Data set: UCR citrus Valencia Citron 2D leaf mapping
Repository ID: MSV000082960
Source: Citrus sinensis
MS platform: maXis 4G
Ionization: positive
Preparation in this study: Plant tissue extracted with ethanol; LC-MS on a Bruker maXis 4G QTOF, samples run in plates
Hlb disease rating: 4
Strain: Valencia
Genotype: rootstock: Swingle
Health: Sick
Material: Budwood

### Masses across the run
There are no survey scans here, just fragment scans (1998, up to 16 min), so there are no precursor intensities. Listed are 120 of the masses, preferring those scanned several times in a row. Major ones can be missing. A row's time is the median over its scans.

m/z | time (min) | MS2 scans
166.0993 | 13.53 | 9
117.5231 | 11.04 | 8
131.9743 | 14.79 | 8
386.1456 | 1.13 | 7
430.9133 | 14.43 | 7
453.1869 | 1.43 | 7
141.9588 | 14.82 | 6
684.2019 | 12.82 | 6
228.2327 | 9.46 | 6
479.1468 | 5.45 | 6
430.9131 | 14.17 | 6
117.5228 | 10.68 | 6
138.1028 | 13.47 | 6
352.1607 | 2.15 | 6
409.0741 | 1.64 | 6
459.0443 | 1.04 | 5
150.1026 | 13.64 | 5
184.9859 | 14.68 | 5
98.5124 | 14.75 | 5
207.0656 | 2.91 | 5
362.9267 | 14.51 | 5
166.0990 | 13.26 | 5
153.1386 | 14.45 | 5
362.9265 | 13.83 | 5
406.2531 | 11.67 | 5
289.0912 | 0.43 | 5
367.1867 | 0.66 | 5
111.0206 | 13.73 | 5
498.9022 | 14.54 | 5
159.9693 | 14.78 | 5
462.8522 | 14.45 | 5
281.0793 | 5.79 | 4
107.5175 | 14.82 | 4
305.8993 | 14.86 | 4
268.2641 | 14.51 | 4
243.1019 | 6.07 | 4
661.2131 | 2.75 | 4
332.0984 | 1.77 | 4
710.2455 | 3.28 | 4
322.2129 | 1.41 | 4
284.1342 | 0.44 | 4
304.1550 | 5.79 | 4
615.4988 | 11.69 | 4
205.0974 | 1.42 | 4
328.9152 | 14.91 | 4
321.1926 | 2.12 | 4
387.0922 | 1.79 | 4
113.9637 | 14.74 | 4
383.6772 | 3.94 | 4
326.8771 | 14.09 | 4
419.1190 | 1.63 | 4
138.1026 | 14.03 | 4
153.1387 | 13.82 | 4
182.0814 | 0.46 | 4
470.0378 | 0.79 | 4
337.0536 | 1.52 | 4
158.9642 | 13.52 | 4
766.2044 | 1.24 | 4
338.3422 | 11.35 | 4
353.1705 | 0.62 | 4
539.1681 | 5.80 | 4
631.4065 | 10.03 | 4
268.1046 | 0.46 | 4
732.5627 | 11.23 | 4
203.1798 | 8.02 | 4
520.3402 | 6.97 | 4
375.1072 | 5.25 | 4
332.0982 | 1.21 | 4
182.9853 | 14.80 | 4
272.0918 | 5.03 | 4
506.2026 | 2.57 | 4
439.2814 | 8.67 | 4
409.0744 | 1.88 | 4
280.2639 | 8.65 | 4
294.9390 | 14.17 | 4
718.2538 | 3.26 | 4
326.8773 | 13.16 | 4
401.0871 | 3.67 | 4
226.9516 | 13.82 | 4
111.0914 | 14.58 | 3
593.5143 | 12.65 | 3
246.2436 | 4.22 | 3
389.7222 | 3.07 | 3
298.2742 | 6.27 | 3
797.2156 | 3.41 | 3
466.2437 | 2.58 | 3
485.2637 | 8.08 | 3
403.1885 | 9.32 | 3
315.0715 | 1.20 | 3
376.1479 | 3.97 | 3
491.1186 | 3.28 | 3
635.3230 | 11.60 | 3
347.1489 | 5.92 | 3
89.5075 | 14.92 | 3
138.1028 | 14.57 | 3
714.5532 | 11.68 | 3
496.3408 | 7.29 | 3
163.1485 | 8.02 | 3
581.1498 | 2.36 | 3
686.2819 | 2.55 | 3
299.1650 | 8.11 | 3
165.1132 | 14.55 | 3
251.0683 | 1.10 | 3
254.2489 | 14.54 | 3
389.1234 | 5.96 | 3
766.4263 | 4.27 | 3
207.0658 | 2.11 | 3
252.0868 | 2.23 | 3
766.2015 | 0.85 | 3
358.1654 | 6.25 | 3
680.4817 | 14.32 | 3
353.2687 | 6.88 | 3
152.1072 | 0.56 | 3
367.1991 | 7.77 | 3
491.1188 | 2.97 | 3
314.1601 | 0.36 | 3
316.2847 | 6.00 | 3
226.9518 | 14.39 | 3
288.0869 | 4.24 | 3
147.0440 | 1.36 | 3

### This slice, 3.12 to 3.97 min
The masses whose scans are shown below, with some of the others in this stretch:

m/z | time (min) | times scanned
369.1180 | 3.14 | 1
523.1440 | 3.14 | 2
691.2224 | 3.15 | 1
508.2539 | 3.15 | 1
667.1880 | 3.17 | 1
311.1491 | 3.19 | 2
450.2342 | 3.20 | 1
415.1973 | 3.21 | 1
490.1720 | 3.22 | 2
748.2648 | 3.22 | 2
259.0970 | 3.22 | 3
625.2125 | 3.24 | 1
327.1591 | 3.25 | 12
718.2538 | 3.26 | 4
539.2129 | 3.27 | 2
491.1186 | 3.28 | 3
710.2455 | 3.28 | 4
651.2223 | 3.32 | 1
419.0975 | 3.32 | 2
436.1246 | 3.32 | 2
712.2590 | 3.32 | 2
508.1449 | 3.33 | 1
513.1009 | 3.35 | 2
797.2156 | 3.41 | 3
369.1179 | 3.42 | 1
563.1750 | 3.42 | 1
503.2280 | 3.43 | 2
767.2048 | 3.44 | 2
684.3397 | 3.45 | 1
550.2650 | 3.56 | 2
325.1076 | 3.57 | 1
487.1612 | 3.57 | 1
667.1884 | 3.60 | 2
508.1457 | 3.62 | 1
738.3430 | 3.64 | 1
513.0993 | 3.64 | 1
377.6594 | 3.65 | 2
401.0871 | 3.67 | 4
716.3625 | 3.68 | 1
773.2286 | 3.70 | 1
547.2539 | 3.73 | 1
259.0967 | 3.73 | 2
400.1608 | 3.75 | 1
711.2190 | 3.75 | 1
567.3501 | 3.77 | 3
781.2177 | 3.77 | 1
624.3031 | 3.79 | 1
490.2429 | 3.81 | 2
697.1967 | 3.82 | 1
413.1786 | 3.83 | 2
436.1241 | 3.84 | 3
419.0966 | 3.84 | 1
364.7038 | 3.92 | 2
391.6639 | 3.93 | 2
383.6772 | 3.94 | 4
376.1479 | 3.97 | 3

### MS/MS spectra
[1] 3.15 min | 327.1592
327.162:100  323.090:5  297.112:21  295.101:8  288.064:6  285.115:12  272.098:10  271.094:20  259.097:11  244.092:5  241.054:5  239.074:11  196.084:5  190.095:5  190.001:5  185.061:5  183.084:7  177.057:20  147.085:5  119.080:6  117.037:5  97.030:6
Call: Losses from the precursor: C5H8 to 259.097.

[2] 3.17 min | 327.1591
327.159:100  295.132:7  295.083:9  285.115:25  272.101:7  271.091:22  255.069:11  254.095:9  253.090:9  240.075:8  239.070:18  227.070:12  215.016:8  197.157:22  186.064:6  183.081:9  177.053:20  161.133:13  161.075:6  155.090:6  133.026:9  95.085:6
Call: Likely formula C20H22O4 ([M+H]+, ion C20H23O4+).

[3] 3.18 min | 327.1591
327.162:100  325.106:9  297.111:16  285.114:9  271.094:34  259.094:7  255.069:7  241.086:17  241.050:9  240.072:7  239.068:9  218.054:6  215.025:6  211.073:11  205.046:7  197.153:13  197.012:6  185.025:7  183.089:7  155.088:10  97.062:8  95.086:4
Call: Fragments with one fitting formula: 95.086 C7H11+.

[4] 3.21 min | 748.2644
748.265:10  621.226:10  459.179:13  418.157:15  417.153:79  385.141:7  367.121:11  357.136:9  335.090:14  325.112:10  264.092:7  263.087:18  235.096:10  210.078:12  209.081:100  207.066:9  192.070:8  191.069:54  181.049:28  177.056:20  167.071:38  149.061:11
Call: Ion formula probably C32H46NO19+. A better scan would help confirm this. Estimated probability 0.70.
Fragment ions: 149.061 = C9H9O2+; 167.071 = C9H11O3+; 177.056 = C10H9O3+; 181.049 = C9H9O4+; 207.066 = C11H11O4+; 209.081 = C11H13O4+; 235.096 = C13H15O4+; 263.087 = C21H11+; 367.121 = C24H17NO3+•; 621.226 = C23H41O19+; 748.265 = C32H46NO19+ (precursor)

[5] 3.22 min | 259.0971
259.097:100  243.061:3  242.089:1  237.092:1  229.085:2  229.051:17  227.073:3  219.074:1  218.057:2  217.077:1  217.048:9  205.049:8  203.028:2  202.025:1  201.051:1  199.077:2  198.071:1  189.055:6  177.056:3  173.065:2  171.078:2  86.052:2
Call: Likely formula C15H14O4 ([M+H]+, ion C15H15O4+). A better scan would help confirm this. Estimated probability 0.74.
Fragment ions: 177.056 = C10H9O3+; 189.055 = C11H9O3+; 205.049 = C11H9O4+; 218.057 = C12H10O4+•; 229.051 = C13H9O4+; 229.085 = C14H13O3+; 259.097 = C15H15O4+ (precursor)

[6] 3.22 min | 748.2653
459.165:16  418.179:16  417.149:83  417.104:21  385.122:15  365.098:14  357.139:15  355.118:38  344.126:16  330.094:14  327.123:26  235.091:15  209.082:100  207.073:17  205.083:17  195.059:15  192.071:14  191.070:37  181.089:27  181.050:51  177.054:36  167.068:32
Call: Ion formula probably C32H46NO19+. A better scan would help confirm this. Estimated probability 0.77.
Fragment ions: 181.050 = C9H9O4+; 181.089 = C13H11N+•; 191.070 = C11H11O3+; 327.123 = C19H19O5+; 330.094 = C14H18O9+•; 344.126 = C19H20O6+•; 355.118 = C20H19O6+; 357.139 = C13H25O11+; 385.122 = C28H17O2+; 417.104 = C17H21O12+; 459.165 = C24H27O9+

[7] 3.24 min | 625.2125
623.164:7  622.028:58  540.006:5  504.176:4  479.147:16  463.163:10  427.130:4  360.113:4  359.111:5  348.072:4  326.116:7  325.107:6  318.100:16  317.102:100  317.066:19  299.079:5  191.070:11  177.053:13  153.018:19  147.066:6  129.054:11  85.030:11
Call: Likely formula C29H36O15 ([M+H]+, ion C29H37O15+). Estimated probability 0.90. Class: Flavonoids.
Possible structures for C29H36O15 [M+H]+ (probability): 0.13 Methyl hesperidin, COc1ccc(C2CC(=O)c3c(O)cc(OC4OC(COC5OC(C)C(O)C(O)C5O)C(O)C(O)C4O)cc3O2)cc1OC; 0.04 Methyl hesperidine, AldrichCPR, COc1ccc(C2CC(=O)c3c(OC)cc(OC4OC(COC5OC(C)C(O)C(O)C5O)C(O)C(O)C4O)cc3O2)cc1O; 0.83 none of these
Fragment ions: 129.054 = C6H9O3+; 153.018 = C7H5O4+; 191.070 = C11H11O3+; 317.066 = C16H13O7+; 317.102 = C17H17O6+; 325.107 = C19H17O5+; 359.111 = C19H19O7+

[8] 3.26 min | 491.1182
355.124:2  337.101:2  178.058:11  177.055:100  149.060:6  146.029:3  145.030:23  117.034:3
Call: Ion formula C23H23O12+; adduct and structure open. A better scan would help confirm this. Estimated probability 0.94.
Fragment ions: 145.030 = C9H5O2+; 149.060 = C9H9O2+; 177.055 = C10H9O3+

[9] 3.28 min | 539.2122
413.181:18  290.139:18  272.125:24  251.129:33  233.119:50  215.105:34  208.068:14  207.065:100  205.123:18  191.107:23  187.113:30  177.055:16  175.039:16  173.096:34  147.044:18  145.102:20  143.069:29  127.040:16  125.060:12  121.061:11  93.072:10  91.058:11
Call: Ion formula probably C26H35O12+. Estimated probability 0.72.
Fragment ions: 125.060 = C7H9O2+; 127.040 = C6H7O3+; 145.102 = C11H13+; 147.044 = C9H7O2+; 173.096 = C12H13O+; 175.039 = C10H7O3+; 177.055 = C10H9O3+; 191.107 = C12H15O2+; 205.123 = C13H17O2+; 207.065 = C11H11O4+; 233.119 = C14H17O3+; 251.129 = C14H19O4+; 272.125 = C13H20O6+•; 413.181 = C20H29O9+

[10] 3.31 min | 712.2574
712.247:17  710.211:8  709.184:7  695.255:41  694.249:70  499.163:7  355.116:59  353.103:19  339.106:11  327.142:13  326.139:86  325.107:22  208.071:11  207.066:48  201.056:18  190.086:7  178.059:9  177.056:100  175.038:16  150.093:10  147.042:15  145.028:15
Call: Ion formula C36H42NO14+; adduct and structure open. Estimated probability 0.93. Class: Cinnamic acids and derivatives.
Fragment ions: 145.028 = C9H5O2+; 177.056 = C10H9O3+; 190.086 = C11H12NO2+; 201.056 = C12H9O3+; 207.066 = C11H11O4+; 325.107 = C19H17O5+; 326.139 = C19H20NO4+; 339.106 = C16H19O8+; 353.103 = C20H17O6+; 355.116 = C20H19O6+; 694.249 = C36H40NO13+; 695.255 = C36H41NO13+•

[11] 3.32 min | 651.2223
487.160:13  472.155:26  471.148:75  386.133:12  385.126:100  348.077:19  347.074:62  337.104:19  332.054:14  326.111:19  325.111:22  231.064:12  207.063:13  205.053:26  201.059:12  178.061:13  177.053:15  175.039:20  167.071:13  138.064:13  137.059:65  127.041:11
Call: Fragments with one fitting formula: 167.071 C9H11O3+.

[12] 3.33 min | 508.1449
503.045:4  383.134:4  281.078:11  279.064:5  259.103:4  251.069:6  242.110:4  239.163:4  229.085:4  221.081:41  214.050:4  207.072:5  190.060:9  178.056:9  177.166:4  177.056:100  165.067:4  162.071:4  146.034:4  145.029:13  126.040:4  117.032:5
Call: Ion formula probably C23H26NO12+. A better scan would help confirm this.

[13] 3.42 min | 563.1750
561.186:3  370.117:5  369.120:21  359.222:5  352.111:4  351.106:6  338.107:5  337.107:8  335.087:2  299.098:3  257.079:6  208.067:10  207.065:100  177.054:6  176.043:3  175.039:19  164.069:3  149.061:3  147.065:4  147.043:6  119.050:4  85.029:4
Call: Likely formula C27H30O13 ([M+H]+, ion C27H31O13+). Estimated probability 0.95.
Fragment ions: 147.065 = C6H11O4+; 175.039 = C10H7O3+; 177.054 = C10H9O3+; 207.065 = C11H11O4+; 337.107 = C20H17O5+; 369.120 = C17H21O9+

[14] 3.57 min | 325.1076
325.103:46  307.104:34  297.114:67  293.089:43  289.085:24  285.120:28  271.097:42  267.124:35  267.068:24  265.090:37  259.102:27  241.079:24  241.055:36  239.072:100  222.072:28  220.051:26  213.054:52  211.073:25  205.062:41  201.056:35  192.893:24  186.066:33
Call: Likely formula C19H16O5 ([M+H]+, ion C19H17O5+). Some main peaks are unassigned, so the spectrum may be mixed.

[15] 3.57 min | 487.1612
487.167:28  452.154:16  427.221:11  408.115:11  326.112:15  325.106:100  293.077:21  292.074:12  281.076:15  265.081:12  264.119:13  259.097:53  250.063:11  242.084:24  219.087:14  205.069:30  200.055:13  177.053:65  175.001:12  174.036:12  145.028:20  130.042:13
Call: Ion formula probably C25H27O10+. A better scan would help confirm this.

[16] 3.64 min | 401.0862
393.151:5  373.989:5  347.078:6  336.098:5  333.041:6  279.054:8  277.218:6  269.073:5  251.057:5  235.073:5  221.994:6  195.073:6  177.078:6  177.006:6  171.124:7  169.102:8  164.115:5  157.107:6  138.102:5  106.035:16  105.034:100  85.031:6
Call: Fragments with one fitting formula: 171.124 C7H15N4O+, 169.102 C13H13+, 138.102 C7H12N3+.

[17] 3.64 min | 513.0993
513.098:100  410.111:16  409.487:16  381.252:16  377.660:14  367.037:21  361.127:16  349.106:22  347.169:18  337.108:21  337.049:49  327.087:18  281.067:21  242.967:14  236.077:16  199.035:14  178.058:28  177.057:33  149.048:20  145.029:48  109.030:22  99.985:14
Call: Ion formula probably C23H22NaO12+. A better scan would help confirm this.

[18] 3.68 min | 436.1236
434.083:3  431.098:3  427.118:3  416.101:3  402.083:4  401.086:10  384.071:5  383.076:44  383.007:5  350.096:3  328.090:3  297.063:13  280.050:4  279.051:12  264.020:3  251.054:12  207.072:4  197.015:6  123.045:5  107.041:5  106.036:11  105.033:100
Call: Likely formula C20H18O10 ([M+NH4]+, ion C20H22NO10+). Estimated probability 0.94. Class: Organooxygen compounds.
Possible structures for C20H18O10 [M+NH4]+ (probability): 0.14 O=C(OC(C(=O)O)C(O)C(O)C(OC(=O)c1ccccc1)C(=O)O)c1ccccc1 (in silico); 0.04 O=C(OC(C(=O)O)C(O)C(OC(=O)c1ccccc1)C(O)C(=O)O)c1ccccc1 (in silico); 0.82 none of these
Fragment ions: 105.033 = C7H5O+; 123.045 = C7H7O2+; 279.051 = C13H11O7+; 297.063 = C16H11NO5+•; 383.076 = C20H15O8+; 384.071 = C19H14NO8+; 401.086 = C20H17O9+; 402.083 = C19H16NO9+

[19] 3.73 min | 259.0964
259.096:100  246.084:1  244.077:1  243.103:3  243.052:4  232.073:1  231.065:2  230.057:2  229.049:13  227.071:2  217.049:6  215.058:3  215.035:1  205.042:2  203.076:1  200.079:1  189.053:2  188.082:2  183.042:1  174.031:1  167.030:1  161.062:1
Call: Ion formula C15H15O4+; adduct and structure open. Estimated probability 0.98.
Possible structures for C15H14O4 [M+H]+ (probability): 0.08 4-methoxy-8,8-dimethylpyrano[2,3-f]chromen-2-one, COc1cc(=O)oc2c3c(ccc12)OC(C)(C)C=C3; 0.07 5-Methoxyseselin, COc1cc2c(c3oc(=O)ccc13)C=CC(C)(C)O2; 0.04 Alloxanthoxyletin, COc1cc2oc(=O)ccc2c2c1C=CC(C)(C)O2; 0.03 Xanthoxyletin, COc1c2c(cc3oc(=O)ccc13)OC(C)(C)C=C2; 0.78 none of these
Fragment ions: 215.035 = C12H7O4+; 217.049 = C12H9O4+; 227.071 = C14H11O3+; 229.049 = C13H9O4+; 230.057 = C13H10O4+•; 231.065 = C13H11O4+; 259.096 = C15H15O4+ (precursor)

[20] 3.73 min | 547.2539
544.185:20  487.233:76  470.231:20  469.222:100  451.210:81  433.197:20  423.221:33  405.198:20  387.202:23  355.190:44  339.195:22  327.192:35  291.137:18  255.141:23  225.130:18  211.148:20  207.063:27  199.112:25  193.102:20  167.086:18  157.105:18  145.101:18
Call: Ion formula probably C29H39O10+. Estimated probability 0.77.
Fragment ions: 145.101 = C11H13+; 167.086 = C13H11+; 193.102 = C15H13+; 199.112 = C14H15O+; 211.148 = C16H19+; 339.195 = C22H27O3+; 355.190 = C22H27O4+; 387.202 = C19H31O8+; 451.210 = C27H31O6+; 469.222 = C27H33O7+; 470.231 = C27H34O7+•; 487.233 = C27H35O8+

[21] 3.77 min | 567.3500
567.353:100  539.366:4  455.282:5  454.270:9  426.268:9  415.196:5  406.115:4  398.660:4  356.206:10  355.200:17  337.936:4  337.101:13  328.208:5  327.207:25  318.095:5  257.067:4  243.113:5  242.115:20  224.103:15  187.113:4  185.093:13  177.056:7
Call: Likely formula C27H46N6O7 ([M+H]+, ion C27H47N6O7+). Estimated probability 0.75.
Possible structures for C27H46N6O7 [M+H]+ (probability): 0.38 Cyclo(glycylleucylvalylleucylprolylseryl), CC(C)CC1N=C(O)C(C(C)C)N=C(O)C(CC(C)C)N=C(O)CN=C(O)C(CO)N=C(O)C2CCCN2C1=O; 0.62 none of these
Fragment ions: 177.056 = C10H9O3+; 185.093 = C8H13N2O3+; 224.103 = C10H14N3O3+; 243.113 = C14H15N2O2+; 327.207 = C20H27N2O2+; 337.101 = C13H15N5O6+•; 356.206 = C18H30NO6+; 454.270 = C26H36N3O4+; 567.353 = C27H47N6O7+ (precursor)

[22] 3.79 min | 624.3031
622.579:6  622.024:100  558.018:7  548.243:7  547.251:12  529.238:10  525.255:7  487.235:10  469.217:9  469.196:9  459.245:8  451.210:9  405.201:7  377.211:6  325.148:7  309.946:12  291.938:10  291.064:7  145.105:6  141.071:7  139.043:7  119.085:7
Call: Ion formula C31H46NO12+; adduct and structure open. A better scan would help confirm this. Some main peaks are unassigned, so the spectrum may be mixed.

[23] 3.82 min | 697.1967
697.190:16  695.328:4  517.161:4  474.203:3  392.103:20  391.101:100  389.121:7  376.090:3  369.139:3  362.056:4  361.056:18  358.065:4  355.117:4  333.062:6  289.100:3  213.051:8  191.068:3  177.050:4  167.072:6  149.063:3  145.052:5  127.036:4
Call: Ion formula probably C31H37O18+. A better scan would help confirm this.

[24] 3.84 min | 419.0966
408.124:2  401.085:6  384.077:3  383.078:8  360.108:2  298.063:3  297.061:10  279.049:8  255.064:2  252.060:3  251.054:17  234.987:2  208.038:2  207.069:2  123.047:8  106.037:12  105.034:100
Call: Elutes with scan 18, and the two masses fit one molecule, C20H18O10, as [M+NH4]+ there and [M+H]+ here. So this ion is probably C20H19O10+.
Fragment ions: 105.034 = C7H5O+; 279.049 = C13H11O7+; 297.061 = C13H13O8+; 383.078 = C20H15O8+

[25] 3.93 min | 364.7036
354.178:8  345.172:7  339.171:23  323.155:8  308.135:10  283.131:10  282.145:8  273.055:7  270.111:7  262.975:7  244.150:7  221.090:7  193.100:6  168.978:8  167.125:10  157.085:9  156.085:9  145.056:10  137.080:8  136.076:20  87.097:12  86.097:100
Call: Fragments with one fitting formula: 136.076 C8H10NO+, 86.097 C5H12N+. Often a marker: 136.076 (tyrosine immonium), 86.097 (leucine or isoleucine immonium); isomers are possible.

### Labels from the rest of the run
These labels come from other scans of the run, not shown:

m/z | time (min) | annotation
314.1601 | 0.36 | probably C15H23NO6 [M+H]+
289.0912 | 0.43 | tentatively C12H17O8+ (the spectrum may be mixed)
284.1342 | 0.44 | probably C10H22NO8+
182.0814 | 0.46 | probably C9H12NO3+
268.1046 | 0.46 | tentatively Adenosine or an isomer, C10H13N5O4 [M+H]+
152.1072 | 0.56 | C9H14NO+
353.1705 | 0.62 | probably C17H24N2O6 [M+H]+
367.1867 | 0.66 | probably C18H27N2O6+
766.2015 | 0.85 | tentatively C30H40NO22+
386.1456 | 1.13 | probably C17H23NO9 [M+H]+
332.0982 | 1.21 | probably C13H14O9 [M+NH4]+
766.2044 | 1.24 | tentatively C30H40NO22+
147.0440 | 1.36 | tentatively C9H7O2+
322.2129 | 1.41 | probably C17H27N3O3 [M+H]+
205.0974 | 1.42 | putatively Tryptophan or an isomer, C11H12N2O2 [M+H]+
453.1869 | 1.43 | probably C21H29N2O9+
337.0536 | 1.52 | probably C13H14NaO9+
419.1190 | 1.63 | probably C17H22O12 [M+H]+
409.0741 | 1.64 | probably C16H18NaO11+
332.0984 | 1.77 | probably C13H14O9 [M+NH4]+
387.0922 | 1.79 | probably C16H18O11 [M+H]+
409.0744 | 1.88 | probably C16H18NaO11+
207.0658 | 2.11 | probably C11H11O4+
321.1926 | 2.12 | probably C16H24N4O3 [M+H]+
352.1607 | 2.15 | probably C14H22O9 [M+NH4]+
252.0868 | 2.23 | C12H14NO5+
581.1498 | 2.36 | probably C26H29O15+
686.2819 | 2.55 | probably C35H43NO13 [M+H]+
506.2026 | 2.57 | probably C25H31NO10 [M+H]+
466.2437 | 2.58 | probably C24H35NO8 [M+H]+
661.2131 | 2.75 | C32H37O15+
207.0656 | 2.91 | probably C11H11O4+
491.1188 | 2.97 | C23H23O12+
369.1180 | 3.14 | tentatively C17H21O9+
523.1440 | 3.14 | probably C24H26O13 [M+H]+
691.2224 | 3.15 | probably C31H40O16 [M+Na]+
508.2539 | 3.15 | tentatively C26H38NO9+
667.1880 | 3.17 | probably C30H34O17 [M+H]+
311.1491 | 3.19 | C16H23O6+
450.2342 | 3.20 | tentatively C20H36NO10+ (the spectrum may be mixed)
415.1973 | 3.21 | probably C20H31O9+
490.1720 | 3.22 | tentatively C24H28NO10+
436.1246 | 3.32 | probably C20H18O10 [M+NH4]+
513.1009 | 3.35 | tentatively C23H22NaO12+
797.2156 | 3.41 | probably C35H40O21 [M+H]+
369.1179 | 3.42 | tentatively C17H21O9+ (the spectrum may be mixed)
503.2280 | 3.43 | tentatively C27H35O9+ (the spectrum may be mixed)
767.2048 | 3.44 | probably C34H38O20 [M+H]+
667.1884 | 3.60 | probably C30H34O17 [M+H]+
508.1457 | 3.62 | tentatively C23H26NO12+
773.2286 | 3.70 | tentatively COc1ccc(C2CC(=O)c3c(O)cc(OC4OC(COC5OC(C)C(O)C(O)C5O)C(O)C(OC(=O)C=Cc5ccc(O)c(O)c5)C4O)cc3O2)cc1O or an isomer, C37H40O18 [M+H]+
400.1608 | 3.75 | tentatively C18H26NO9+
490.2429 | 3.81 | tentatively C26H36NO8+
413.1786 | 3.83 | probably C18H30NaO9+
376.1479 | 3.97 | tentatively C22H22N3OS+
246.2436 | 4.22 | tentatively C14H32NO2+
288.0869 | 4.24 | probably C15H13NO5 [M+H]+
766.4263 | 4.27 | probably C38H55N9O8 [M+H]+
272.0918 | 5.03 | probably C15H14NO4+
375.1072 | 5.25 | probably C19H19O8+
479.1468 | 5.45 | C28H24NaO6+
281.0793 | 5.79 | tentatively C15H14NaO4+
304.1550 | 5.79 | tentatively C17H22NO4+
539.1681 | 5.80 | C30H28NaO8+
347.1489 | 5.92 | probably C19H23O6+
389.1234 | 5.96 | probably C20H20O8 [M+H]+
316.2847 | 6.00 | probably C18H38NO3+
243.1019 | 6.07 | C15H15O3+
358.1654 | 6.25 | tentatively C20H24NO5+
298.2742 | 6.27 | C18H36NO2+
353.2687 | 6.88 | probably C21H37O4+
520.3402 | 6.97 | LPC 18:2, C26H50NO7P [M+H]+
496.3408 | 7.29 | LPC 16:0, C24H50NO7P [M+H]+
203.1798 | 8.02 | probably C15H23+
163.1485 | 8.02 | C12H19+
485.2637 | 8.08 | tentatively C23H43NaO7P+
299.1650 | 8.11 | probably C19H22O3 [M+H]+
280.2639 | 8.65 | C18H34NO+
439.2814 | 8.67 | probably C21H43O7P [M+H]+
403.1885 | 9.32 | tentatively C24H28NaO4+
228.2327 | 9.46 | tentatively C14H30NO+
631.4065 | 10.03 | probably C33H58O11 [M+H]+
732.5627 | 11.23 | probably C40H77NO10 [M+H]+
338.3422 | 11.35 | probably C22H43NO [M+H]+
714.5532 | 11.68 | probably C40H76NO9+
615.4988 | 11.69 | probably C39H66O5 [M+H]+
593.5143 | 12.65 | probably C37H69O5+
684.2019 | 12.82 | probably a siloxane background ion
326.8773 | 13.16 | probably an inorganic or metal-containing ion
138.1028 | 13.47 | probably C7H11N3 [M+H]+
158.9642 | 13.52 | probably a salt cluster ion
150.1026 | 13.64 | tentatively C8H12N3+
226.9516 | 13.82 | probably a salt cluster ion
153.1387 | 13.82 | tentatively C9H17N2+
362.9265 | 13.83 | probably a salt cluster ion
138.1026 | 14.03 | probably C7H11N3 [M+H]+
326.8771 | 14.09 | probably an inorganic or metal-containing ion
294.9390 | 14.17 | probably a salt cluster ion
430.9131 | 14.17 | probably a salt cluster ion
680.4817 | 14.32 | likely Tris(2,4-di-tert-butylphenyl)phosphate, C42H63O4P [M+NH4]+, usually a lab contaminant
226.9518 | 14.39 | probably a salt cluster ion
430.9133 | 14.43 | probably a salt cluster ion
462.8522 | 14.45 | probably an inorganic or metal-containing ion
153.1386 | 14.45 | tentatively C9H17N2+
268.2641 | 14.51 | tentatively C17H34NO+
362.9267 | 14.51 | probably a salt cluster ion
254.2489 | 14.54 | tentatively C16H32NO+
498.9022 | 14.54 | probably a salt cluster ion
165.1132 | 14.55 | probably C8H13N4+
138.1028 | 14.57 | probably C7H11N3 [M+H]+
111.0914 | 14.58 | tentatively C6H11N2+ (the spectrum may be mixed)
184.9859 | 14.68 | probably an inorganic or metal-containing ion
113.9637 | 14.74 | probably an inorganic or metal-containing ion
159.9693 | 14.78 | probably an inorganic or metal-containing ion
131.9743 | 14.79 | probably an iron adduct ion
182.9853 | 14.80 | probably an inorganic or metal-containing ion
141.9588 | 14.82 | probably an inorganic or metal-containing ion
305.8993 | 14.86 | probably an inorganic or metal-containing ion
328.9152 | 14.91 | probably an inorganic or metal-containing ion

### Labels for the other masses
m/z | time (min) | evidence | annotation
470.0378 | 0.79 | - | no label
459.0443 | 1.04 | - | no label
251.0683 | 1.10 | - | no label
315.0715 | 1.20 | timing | probably [M+H]+ of the molecule that gives 332.0982 (C13H14O9)
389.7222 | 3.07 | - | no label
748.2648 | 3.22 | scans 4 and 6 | tentatively C32H46NO19+
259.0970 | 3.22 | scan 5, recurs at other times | probably C15H14O4 [M+H]+ (perhaps background, or a peak's tail)
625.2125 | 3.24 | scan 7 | probably C29H36O15 [M+H]+
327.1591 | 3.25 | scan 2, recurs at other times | probably C20H22O4 [M+H]+ (perhaps background, or a peak's tail)
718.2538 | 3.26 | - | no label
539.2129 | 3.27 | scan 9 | tentatively C26H35O12+
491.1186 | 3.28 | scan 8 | probably C23H23O12+
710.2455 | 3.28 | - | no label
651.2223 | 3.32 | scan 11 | no label
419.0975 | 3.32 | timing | probably [M+H]+ of the molecule that gives 436.1246 (C20H18O10)
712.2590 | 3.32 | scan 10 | C36H42NO14+
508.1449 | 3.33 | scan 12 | tentatively C23H26NO12+
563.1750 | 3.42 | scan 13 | probably C27H30O13 [M+H]+
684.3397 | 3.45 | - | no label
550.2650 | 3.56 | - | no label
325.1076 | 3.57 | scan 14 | probably C19H16O5 [M+H]+ (the spectrum may be mixed)
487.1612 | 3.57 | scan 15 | tentatively C25H27O10+
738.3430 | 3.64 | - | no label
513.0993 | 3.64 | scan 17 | tentatively C23H22NaO12+
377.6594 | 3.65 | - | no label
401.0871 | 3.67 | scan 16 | no label
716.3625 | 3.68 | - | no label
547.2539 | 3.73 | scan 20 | tentatively C29H39O10+
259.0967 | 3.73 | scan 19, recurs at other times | C15H15O4+ (perhaps background, or a peak's tail)
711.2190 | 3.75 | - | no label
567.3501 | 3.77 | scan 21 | probably C27H46N6O7 [M+H]+
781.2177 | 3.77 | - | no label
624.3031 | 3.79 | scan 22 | probably C31H46NO12+ (the spectrum may be mixed)
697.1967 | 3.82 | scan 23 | tentatively C31H37O18+
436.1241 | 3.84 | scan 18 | probably C20H18O10 [M+NH4]+
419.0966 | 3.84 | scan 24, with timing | probably [M+H]+ of the molecule that gives 436.1241 (C20H18O10)
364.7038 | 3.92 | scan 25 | no label
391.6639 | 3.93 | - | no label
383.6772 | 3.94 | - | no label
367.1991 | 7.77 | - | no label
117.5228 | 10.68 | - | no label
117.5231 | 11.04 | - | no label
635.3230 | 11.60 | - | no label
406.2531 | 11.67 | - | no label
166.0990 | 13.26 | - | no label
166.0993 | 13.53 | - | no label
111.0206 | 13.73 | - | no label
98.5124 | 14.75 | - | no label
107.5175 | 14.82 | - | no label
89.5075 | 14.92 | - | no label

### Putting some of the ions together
- At 1.21 min, 2 masses probably come from one molecule, C13H14O9: 332.0982 [M+NH4]+ and 315.0715 [M+H]+.
- At 3.32 min, 2 masses probably come from one molecule, C20H18O10: 436.1246 [M+NH4]+ and 419.0975 [M+H]+.
- At 3.84 min, 2 masses probably come from one molecule, C20H18O10: 436.1241 [M+NH4]+ and 419.0966 [M+H]+.